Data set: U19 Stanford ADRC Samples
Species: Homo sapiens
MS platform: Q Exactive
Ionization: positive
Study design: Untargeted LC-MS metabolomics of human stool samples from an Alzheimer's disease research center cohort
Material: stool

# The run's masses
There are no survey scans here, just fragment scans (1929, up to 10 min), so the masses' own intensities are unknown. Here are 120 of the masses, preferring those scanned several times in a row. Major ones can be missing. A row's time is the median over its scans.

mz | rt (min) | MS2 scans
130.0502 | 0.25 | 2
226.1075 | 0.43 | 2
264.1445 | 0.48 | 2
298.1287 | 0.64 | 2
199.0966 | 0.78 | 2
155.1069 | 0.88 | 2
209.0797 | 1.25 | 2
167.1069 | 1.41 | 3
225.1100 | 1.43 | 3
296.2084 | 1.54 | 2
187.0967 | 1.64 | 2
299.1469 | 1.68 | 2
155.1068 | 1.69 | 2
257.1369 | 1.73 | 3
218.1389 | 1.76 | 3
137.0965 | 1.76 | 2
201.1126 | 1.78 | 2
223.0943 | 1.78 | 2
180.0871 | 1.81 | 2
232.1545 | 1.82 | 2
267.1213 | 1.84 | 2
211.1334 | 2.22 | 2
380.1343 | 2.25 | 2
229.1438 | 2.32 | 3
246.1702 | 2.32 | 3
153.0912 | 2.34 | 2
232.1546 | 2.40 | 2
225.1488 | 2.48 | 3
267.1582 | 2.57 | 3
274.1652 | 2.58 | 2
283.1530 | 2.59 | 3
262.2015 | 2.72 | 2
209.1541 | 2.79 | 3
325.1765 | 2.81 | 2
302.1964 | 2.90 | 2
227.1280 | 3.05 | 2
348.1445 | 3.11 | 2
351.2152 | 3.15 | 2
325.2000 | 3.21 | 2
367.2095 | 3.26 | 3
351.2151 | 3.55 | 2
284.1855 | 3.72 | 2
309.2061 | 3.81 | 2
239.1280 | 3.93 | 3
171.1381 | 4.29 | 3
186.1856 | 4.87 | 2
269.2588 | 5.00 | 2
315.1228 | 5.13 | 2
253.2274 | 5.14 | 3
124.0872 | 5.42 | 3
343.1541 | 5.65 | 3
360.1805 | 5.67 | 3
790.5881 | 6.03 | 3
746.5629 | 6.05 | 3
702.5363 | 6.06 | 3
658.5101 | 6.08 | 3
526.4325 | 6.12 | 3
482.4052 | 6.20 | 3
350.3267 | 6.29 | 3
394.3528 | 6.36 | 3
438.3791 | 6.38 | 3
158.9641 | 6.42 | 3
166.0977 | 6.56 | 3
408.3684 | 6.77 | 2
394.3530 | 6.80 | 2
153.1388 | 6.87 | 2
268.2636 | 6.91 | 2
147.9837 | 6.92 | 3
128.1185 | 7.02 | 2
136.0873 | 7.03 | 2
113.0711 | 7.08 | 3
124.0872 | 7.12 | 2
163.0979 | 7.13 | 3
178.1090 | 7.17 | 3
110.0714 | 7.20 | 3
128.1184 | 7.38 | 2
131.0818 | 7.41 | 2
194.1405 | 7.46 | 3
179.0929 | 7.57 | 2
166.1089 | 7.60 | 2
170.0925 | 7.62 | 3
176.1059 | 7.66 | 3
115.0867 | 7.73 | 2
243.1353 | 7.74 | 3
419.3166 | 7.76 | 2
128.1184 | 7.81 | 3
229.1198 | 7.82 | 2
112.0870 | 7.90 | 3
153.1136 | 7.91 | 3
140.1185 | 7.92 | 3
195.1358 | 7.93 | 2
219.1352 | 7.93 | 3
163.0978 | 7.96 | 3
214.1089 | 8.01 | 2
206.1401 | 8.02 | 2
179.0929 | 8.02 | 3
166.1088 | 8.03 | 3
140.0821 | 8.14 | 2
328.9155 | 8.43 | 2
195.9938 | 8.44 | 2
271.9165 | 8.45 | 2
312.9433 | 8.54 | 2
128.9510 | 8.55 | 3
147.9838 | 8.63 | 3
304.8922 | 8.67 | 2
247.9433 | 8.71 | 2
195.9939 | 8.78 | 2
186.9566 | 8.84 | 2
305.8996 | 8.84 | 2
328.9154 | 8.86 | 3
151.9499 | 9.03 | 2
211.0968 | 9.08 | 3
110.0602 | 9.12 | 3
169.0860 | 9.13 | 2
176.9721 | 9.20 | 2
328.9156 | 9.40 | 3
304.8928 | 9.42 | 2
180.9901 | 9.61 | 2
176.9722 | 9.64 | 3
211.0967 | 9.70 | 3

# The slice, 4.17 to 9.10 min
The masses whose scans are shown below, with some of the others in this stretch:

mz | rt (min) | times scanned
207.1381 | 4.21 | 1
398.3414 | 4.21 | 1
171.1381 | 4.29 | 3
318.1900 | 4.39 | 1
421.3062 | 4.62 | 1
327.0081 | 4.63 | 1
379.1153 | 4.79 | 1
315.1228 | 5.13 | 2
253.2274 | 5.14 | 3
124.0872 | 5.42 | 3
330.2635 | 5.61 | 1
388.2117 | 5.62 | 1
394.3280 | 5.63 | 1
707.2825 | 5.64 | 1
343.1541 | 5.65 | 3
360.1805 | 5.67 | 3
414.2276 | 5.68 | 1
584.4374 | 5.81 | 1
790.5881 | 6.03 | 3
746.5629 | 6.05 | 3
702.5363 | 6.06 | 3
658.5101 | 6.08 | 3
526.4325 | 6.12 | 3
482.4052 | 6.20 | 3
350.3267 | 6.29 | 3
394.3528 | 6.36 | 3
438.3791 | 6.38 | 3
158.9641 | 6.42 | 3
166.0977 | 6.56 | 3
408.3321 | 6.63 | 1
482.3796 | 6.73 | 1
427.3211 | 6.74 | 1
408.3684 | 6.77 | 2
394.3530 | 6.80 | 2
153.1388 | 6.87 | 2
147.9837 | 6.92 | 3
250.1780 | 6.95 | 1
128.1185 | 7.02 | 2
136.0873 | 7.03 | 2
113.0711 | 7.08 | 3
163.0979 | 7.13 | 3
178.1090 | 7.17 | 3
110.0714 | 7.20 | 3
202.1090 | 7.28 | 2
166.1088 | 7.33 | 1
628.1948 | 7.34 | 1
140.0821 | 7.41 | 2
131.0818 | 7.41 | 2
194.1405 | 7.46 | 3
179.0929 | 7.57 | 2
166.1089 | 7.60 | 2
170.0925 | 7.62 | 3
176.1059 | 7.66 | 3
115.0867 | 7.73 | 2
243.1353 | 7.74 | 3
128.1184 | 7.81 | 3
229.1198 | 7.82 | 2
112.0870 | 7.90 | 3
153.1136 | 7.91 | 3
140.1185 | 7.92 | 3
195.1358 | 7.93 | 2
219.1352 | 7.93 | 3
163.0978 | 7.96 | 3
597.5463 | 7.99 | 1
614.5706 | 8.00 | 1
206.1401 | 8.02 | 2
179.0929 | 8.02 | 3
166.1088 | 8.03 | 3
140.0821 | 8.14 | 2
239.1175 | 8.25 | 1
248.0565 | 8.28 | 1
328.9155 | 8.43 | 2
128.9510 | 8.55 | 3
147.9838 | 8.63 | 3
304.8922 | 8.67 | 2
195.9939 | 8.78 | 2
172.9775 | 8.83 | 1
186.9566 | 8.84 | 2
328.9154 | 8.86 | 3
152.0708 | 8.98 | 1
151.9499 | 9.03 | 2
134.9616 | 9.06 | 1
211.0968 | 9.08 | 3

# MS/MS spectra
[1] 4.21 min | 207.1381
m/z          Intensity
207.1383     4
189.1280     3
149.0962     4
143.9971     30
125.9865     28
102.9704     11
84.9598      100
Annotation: Best ion formula, uncertain: C13H19O2+. This scan alone may not settle the call. Much of the strong signal is not assigned to this ion.

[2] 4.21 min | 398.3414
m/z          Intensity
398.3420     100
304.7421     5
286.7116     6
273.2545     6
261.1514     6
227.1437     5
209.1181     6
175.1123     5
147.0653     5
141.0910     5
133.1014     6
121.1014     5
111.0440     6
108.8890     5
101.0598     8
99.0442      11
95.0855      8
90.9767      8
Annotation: Best ion formula, uncertain: C27H44NO+. This scan alone may not settle the call.

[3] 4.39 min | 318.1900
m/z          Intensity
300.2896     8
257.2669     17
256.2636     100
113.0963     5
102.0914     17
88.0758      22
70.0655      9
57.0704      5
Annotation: Low-mass fragments fit 102.0914 C5H12NO+, 88.0758 C4H10NO+, 70.0655 C4H8N+, 57.0704 C4H9+. No formula scored well. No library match.

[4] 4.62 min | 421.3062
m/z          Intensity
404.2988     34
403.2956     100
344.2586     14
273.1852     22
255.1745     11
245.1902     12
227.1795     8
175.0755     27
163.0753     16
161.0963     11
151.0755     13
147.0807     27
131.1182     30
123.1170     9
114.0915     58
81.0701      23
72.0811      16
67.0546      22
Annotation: Ion C24H41N2O4+, likely [M+H]+ of C24H40N2O4; structure open. (p = 0.82).
Annotated peaks:
  403.2956 C24H39N2O3+
  344.2586 C22H34NO2+
  273.1852 C18H25O2+
  245.1902 C17H25O+
  227.1795 C17H23+
  175.0755 C11H11O2+
  163.0753 C10H11O2+
  161.0963 C11H13O+
  151.0755 C9H11O2+
  147.0807 C10H11O+
  131.1182 C6H15N2O+
  123.1170 C9H15+
  114.0915 C6H12NO+
  81.0701 C6H9+
  72.0811 C4H10N+
  67.0546 C5H7+

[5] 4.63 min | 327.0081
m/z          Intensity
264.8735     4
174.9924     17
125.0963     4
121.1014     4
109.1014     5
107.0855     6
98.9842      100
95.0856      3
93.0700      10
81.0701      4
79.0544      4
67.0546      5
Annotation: Ion C9H19Cl3O4P+, likely [M+H]+ of C9H18Cl3O4P; structure open. This scan alone may not settle the call. (p = 0.77).
Annotated peaks:
  109.1014 C8H13+
  107.0855 C8H11+
  93.0700 C7H9+
  67.0546 C5H7+

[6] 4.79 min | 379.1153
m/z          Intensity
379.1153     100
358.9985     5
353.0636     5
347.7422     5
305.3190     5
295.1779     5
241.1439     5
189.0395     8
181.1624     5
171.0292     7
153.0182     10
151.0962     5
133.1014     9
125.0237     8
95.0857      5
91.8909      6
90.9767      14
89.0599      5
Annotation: Best ion formula, uncertain: C20H20NaO6+. This ion alone may not settle the call.

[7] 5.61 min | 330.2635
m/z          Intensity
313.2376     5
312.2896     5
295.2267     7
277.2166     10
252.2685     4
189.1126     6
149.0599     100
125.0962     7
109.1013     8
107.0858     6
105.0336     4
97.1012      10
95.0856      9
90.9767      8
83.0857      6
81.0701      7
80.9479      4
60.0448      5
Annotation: Ion C18H36NO4+, likely [M+NH4]+ of C18H32O4; structure open. (p = 0.88).
Annotated peaks:
  313.2376 C18H33O4+
  295.2267 C18H31O3+
  277.2166 C18H29O2+
  252.2685 C17H34N+
  189.1126 C9H17O4+
  149.0599 C9H9O2+
  125.0962 C8H13O+
  109.1013 C8H13+
  107.0858 C8H11+
  105.0336 C7H5O+
  97.1012 C7H13+
  95.0856 C7H11+
  83.0857 C6H11+
  81.0701 C6H9+

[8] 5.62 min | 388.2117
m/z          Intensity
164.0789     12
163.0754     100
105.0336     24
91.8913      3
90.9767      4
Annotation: Best ion formula, uncertain: C22H30NO5+. (p = 0.90).
Annotated peaks:
  163.0754 C10H11O2+
  105.0336 C7H5O+

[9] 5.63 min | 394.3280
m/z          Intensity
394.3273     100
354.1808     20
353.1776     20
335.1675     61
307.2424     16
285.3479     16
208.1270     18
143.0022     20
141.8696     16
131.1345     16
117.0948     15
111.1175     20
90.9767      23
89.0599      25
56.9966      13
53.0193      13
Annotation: Low-mass fragments fit 111.1175 C8H15+, 89.0599 C4H9O2+, 56.9966 C2HO2+. No formula scored well. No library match.

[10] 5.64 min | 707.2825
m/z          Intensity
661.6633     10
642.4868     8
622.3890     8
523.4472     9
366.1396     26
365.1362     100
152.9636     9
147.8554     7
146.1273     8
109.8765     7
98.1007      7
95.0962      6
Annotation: Tentatively Di(propylene glycol) dibenzoate, CC(COCC(C)OC(=O)c1ccccc1)OC(=O)c1ccccc1 (C20H22O5, [2M+Na]+). (p = 0.57). Class: Benzene and substituted derivatives. This ion alone may not settle the call.
Annotated peaks:
  365.1362 C20H22NaO5+

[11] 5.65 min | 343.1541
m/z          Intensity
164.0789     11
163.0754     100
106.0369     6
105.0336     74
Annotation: Elutes with scan 10, and the two masses fit one molecule, C20H22O5, as [2M+Na]+ there and [M+H]+ here. Tentatively Di(propylene glycol) dibenzoate, CC(COCC(C)OC(=O)c1ccccc1)OC(=O)c1ccccc1 (C20H22O5, [M+H]+). (p = 0.61). Class: Benzene and substituted derivatives.
Annotated peaks:
  163.0754 C10H11O2+
  105.0336 C7H5O+
Chance of each structure for C20H22O5 [M+H]+:
  Di(propylene glycol) dibenzoate, CC(COCC(C)OC(=O)c1ccccc1)OC(=O)c1ccccc1, p=61%
  2-(2-benzoyloxypropoxy)propyl benzoate, CC(COC(=O)c1ccccc1)OCC(C)OC(=O)c1ccccc1, p=11%
  3-(3-benzoyloxypropoxy)propyl benzoate, O=C(OCCCOCCCOC(=O)c1ccccc1)c1ccccc1, p=10%
  2-(1-benzoyloxypropan-2-yloxy)propyl benzoate, CC(COC(=O)c1ccccc1)OC(C)COC(=O)c1ccccc1, p=9%
  something else, p=9%

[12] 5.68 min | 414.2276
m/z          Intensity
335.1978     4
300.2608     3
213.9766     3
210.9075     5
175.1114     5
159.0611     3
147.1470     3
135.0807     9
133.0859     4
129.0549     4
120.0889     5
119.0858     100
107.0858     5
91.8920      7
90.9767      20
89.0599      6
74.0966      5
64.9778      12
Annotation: Ion C24H32NO5+, likely [M+NH4]+ of C24H28O5; structure open. (p = 0.83).
Annotated peaks:
  175.1114 C12H15O+
  135.0807 C9H11O+
  119.0858 C9H11+
  107.0858 C8H11+

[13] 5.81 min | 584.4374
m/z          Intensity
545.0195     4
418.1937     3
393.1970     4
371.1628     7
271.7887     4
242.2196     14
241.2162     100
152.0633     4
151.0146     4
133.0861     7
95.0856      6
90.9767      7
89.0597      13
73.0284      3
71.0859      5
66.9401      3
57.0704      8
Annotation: Low-mass fragments fit 133.0861 C6H13O3+, 95.0856 C7H11+, 89.0597 C4H9O2+, 57.0704 C4H9+. Ranked ion formulas (unconfirmed): C29H62NO10+ 0.48. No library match.

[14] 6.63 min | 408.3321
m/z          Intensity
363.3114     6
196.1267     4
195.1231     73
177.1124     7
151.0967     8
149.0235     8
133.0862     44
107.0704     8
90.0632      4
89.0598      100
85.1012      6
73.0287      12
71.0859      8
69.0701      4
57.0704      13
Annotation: Tentatively 2-[2-[2-(2-dodecoxyethoxy)ethoxy]ethoxy]ethyl formate, CCCCCCCCCCCCOCCOCCOCCOCCOC=O or a related isomer (C21H42O6, [M+NH4]+). (p = 0.68). Class: Carboxylic acids and derivatives.
Annotated peaks:
  363.3114 C20H43O5+
  195.1231 C8H19O5+
  151.0967 C6H15O4+
  107.0704 C4H11O3+
  85.1012 C6H13+
  73.0287 C3H5O2+
  71.0859 C5H11+
  69.0701 C5H9+
  57.0704 C4H9+

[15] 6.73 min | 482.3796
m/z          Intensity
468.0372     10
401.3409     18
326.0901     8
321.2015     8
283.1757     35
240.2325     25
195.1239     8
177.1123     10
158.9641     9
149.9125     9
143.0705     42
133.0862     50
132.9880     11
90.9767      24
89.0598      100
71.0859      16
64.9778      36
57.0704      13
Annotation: Low-mass fragments fit 143.0705 C7H11O3+, 133.0862 C6H13O3+, 89.0598 C4H9O2+, 71.0859 C5H11+, 57.0704 C4H9+. No formula scored well. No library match.

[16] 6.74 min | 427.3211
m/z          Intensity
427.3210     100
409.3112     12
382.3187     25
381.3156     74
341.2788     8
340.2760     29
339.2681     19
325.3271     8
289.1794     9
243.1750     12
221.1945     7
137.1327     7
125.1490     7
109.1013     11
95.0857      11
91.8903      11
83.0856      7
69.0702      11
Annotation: Ion C28H43O3+, likely [M+H]+ of C28H42O3; structure open. (p = 0.73).
Annotated peaks:
  427.3210 precursor
  409.3112 C28H41O2+
  381.3156 C27H41O+
  340.2760 C24H36O+•
  339.2681 C24H35O+
  289.1794 C18H25O3+
  243.1750 C17H23O+
  137.1327 C10H17+
  109.1013 C8H13+
  95.0857 C7H11+
  83.0856 C6H11+
  69.0702 C5H9+
Chance of each structure for C28H42O3 [M+H]+:
  3-dehydro-4-carboxyzymosterol, CC(C)=CCCC(C)C1CCC2C3=C(CCC21C)C1(C)CCC(=O)C(C(=O)O)C1CC3, p=29%
  something else, p=71%

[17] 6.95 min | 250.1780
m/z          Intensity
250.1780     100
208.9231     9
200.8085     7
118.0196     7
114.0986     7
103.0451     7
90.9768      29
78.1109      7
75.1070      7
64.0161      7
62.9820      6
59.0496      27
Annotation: Best ion formula, uncertain: C13H25NNaO2+. This ion alone may not settle the call.

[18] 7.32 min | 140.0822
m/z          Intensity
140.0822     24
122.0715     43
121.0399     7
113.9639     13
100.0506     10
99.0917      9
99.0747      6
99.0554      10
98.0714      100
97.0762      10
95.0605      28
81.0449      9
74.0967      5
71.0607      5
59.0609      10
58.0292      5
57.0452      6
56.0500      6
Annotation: The ion is C6H10N3O+. (p = 0.99).
Annotated peaks:
  140.0822 precursor
  122.0715 C6H8N3+
  100.0506 C3H6N3O+
  99.0554 C4H7N2O+
  98.0714 C4H8N3+
  97.0762 C5H9N2+
  95.0605 C5H7N2+
  81.0449 C4H5N2+
  71.0607 C3H7N2+
  59.0609 C2H7N2+
  58.0292 C2H4NO+
  57.0452 C2H5N2+
  56.0500 C3H6N+

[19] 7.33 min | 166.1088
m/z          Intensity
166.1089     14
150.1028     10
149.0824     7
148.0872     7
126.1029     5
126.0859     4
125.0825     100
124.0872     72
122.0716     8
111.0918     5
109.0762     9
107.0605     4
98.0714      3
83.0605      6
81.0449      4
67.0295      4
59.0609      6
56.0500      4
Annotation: The ion is C7H12N5+. (p = 0.99).
Annotated peaks:
  166.1089 precursor
  149.0824 C7H9N4+
  126.1029 C6H12N3+
  125.0825 C5H9N4+
  124.0872 C6H10N3+
  122.0716 C6H8N3+
  111.0918 C6H11N2+
  109.0762 C6H9N2+
  83.0605 C4H7N2+
  67.0295 C3H3N2+
  59.0609 C2H7N2+
  56.0500 C3H6N+

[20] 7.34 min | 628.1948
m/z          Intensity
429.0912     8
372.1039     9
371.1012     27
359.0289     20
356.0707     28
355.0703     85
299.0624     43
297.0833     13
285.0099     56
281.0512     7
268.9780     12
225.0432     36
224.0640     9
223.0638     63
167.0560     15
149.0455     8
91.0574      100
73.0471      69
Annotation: Likely siloxane background ion. (p = 0.95)

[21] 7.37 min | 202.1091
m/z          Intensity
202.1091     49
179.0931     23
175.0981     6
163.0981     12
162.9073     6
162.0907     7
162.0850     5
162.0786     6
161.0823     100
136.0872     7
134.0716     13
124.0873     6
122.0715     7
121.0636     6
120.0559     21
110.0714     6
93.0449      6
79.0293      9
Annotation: The ion is C10H12N5+. (p = 0.99).
Annotated peaks:
  202.1091 precursor
  175.0981 C9H11N4+
  163.0981 C8H11N4+
  162.0786 C7H8N5+
  161.0823 C8H9N4+
  136.0872 C7H10N3+
  134.0716 C7H8N3+
  124.0873 C6H10N3+
  122.0715 C6H8N3+
  120.0559 C6H6N3+
  110.0714 C5H8N3+
  93.0449 C5H5N2+
  79.0293 C4H3N2+

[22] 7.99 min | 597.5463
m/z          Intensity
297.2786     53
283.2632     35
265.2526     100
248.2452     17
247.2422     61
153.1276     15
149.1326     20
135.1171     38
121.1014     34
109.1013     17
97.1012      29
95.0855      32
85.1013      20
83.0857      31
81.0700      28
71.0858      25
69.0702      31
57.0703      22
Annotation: Ion C37H73O5+, likely [M+H]+ of C37H72O5; structure open. (p = 0.86). Class: Fatty Acyls.
Annotated peaks:
  297.2786 C19H37O2+
  283.2632 C18H35O2+
  265.2526 C18H33O+
  247.2422 C18H31+
  153.1276 C10H17O+
  149.1326 C11H17+
  135.1171 C10H15+
  121.1014 C9H13+
  109.1013 C8H13+
  97.1012 C7H13+
  95.0855 C7H11+
  85.1013 C6H13+
  83.0857 C6H11+
  81.0700 C6H9+
  71.0858 C5H11+
  69.0702 C5H9+
  57.0703 C4H9+
Chance of each structure for C37H72O5 [M+H]+:
  (18-methoxy-18-oxooctadecan-7-yl) 12-hydroxyoctadecanoate, CCCCCCC(O)CCCCCCCCCCC(=O)OC(CCCCCC)CCCCCCCCCCC(=O)OC, p=26%
  something else, p=74%

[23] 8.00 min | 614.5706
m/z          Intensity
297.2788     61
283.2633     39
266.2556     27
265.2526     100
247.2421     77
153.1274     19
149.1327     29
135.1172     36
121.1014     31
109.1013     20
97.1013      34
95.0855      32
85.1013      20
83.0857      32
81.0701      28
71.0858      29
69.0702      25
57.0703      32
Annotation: Comes out with scan 22, and the two masses fit one molecule, C37H72O5, as [M+H]+ there and [M+NH4]+ here. Tentatively (18-methoxy-18-oxooctadecan-7-yl) 12-hydroxyoctadecanoate, CCCCCCC(O)CCCCCCCCCCC(=O)OC(CCCCCC)CCCCCCCCCCC(=O)OC or a related isomer (C37H72O5, [M+NH4]+). (p = 0.52). Class: Fatty Acyls.
Annotated peaks:
  297.2788 C19H37O2+
  283.2633 C18H35O2+
  265.2526 C18H33O+
  247.2421 C18H31+
  153.1274 C10H17O+
  149.1327 C11H17+
  135.1172 C10H15+
  121.1014 C9H13+
  109.1013 C8H13+
  97.1013 C7H13+
  95.0855 C7H11+
  85.1013 C6H13+
  83.0857 C6H11+
  81.0701 C6H9+
  71.0858 C5H11+
  69.0702 C5H9+
  57.0703 C4H9+
Chance of each structure for C37H72O5 [M+NH4]+:
  (18-methoxy-18-oxooctadecan-7-yl) 12-hydroxyoctadecanoate, CCCCCCC(O)CCCCCCCCCCC(=O)OC(CCCCCC)CCCCCCCCCCC(=O)OC, p=20%
  something else, p=80%

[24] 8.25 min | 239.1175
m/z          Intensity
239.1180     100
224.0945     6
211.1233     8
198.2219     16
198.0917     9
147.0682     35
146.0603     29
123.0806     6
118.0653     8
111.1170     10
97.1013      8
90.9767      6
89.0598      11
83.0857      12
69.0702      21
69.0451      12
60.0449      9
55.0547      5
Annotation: Best ion formula, uncertain: C15H15N2O+. This scan alone may not settle the call. (p = 0.67).
Annotated peaks:
  239.1180 precursor
  224.0945 C14H12N2O+•
  211.1233 C14H15N2+
  198.0917 C13H12NO+
  147.0682 C9H9NO+•
  146.0603 C9H8NO+
  123.0806 C8H11O+
  118.0653 C8H8N+
  69.0702 C5H9+
  69.0451 C3H5N2+
  60.0449 C2H6NO+
  55.0547 C4H7+

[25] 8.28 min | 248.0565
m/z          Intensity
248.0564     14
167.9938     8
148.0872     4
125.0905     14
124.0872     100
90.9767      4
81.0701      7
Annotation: No formula scored well. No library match.

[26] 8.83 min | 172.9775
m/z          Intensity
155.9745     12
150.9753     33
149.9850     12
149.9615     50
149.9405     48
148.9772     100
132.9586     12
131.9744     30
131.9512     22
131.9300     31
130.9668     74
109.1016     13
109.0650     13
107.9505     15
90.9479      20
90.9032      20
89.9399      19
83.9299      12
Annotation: Likely inorganic or metal-containing ion. (p = 0.80)

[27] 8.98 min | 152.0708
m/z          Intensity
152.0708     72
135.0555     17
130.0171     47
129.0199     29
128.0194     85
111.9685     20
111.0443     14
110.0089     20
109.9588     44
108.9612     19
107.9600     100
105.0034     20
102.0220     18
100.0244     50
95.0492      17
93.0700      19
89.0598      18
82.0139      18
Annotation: Ion C8H10NO2+, likely [M+H]+ of C8H9NO2; structure open. Much of the strong signal is not assigned to this ion.

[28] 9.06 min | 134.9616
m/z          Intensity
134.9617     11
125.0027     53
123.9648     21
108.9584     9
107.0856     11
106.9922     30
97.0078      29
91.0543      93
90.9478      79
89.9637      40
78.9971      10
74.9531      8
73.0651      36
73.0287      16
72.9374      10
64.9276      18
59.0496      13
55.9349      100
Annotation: Reads as iron adduct ion (FeCH5NO3+). (p = 0.97)

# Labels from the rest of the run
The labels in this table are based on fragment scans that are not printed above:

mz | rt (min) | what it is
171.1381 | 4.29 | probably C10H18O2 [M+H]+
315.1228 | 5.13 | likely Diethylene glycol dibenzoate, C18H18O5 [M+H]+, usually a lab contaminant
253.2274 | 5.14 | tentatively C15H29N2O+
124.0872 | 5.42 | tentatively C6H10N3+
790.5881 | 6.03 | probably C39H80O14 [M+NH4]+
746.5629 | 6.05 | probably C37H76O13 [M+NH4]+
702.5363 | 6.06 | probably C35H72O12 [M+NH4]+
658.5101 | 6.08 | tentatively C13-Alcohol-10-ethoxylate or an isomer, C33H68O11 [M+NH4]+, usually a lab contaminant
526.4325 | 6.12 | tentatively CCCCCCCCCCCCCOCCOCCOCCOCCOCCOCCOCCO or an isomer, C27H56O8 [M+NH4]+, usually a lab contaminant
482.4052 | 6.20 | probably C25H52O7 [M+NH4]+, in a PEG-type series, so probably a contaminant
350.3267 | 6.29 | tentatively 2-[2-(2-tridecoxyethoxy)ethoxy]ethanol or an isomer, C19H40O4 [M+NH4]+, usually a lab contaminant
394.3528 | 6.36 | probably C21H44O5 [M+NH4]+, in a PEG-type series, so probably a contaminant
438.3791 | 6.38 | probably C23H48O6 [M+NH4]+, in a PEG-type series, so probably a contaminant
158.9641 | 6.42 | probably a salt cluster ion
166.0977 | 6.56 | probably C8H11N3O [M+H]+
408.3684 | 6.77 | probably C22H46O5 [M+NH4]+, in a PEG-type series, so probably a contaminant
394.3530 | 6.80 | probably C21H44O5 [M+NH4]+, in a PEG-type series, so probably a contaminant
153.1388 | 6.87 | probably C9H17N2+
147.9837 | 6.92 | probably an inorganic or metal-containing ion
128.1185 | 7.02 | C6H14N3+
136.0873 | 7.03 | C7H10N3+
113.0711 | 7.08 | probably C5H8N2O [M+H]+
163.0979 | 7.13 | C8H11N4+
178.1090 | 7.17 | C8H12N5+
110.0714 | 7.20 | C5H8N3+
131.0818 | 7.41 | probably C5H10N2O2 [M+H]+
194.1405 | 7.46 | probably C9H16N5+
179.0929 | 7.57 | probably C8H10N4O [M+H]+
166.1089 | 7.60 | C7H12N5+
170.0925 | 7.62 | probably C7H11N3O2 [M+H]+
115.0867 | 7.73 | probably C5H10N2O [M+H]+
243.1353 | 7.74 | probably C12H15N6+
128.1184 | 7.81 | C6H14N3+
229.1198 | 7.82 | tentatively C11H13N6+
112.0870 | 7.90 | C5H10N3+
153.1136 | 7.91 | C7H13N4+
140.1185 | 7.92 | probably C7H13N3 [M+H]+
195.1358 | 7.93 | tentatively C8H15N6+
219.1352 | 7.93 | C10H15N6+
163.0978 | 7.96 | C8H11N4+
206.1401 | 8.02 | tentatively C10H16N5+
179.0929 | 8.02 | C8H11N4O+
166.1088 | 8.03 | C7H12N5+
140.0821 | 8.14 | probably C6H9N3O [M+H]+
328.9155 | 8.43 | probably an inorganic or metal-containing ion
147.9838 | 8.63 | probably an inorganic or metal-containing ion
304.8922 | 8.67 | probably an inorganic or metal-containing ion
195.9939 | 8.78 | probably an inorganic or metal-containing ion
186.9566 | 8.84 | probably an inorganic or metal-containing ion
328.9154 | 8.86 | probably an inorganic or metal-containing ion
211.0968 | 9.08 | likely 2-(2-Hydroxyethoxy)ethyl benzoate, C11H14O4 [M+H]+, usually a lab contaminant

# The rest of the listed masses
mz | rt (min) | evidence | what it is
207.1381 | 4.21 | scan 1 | tentatively C13H19O2+ (the spectrum may be mixed)
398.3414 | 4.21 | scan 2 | tentatively C27H44NO+
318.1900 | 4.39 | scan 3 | no label
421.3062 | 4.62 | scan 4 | probably C24H40N2O4 [M+H]+
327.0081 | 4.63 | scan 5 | probably C9H18Cl3O4P [M+H]+
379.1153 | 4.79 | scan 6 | tentatively C20H20NaO6+
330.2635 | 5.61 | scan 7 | probably C18H32O4 [M+NH4]+
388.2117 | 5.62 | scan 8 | tentatively C22H30NO5+
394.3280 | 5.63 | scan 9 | no label
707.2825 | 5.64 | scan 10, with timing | probably [2M+Na]+ of the molecule that gives 343.1541 (tentatively Di(propylene glycol) dibenzoate), usually a lab contaminant
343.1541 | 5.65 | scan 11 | tentatively Di(propylene glycol) dibenzoate, C20H22O5 [M+H]+, usually a lab contaminant
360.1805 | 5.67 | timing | probably [M+NH4]+ of the molecule that gives 343.1541 (tentatively Di(propylene glycol) dibenzoate), usually a lab contaminant
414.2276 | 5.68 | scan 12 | probably C24H28O5 [M+NH4]+
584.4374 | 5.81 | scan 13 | no label
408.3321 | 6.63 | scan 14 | tentatively 2-[2-[2-(2-dodecoxyethoxy)ethoxy]ethoxy]ethyl formate or an isomer, C21H42O6 [M+NH4]+, usually a lab contaminant
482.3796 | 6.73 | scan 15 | no label
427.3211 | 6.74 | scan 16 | probably C28H42O3 [M+H]+
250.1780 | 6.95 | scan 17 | tentatively C13H25NNaO2+
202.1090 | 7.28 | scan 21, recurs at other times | C10H12N5+ (perhaps background, or a peak's tail)
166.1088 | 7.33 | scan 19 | C7H12N5+
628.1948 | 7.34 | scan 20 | probably a siloxane background ion
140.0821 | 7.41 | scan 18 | C6H10N3O+
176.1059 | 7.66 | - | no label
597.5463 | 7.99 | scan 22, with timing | probably [M+H]+ of the molecule that gives 614.5706 (C37H72O5)
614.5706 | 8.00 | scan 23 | tentatively (18-methoxy-18-oxooctadecan-7-yl) 12-hydroxyoctadecanoate or an isomer, C37H72O5 [M+NH4]+
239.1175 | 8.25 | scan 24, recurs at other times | tentatively C15H15N2O+ (perhaps background, or a peak's tail)
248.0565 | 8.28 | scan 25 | no label
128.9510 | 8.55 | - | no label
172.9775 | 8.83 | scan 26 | probably an inorganic or metal-containing ion
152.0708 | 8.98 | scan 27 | probably C8H9NO2 [M+H]+ (the spectrum may be mixed)
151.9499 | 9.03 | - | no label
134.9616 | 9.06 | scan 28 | probably an iron adduct ion

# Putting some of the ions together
- At 5.65 min, 3 masses probably come from one molecule, tentatively Di(propylene glycol) dibenzoate (C20H22O5), usually a lab contaminant: 343.1541 [M+H]+, 360.1805 [M+NH4]+ and 707.2825 [2M+Na]+.
- At 8.00 min, 2 masses probably come from one molecule, tentatively (18-methoxy-18-oxooctadecan-7-yl) 12-hydroxyoctadecanoate or an isomer (C37H72O5): 614.5706 [M+NH4]+ and 597.5463 [M+H]+.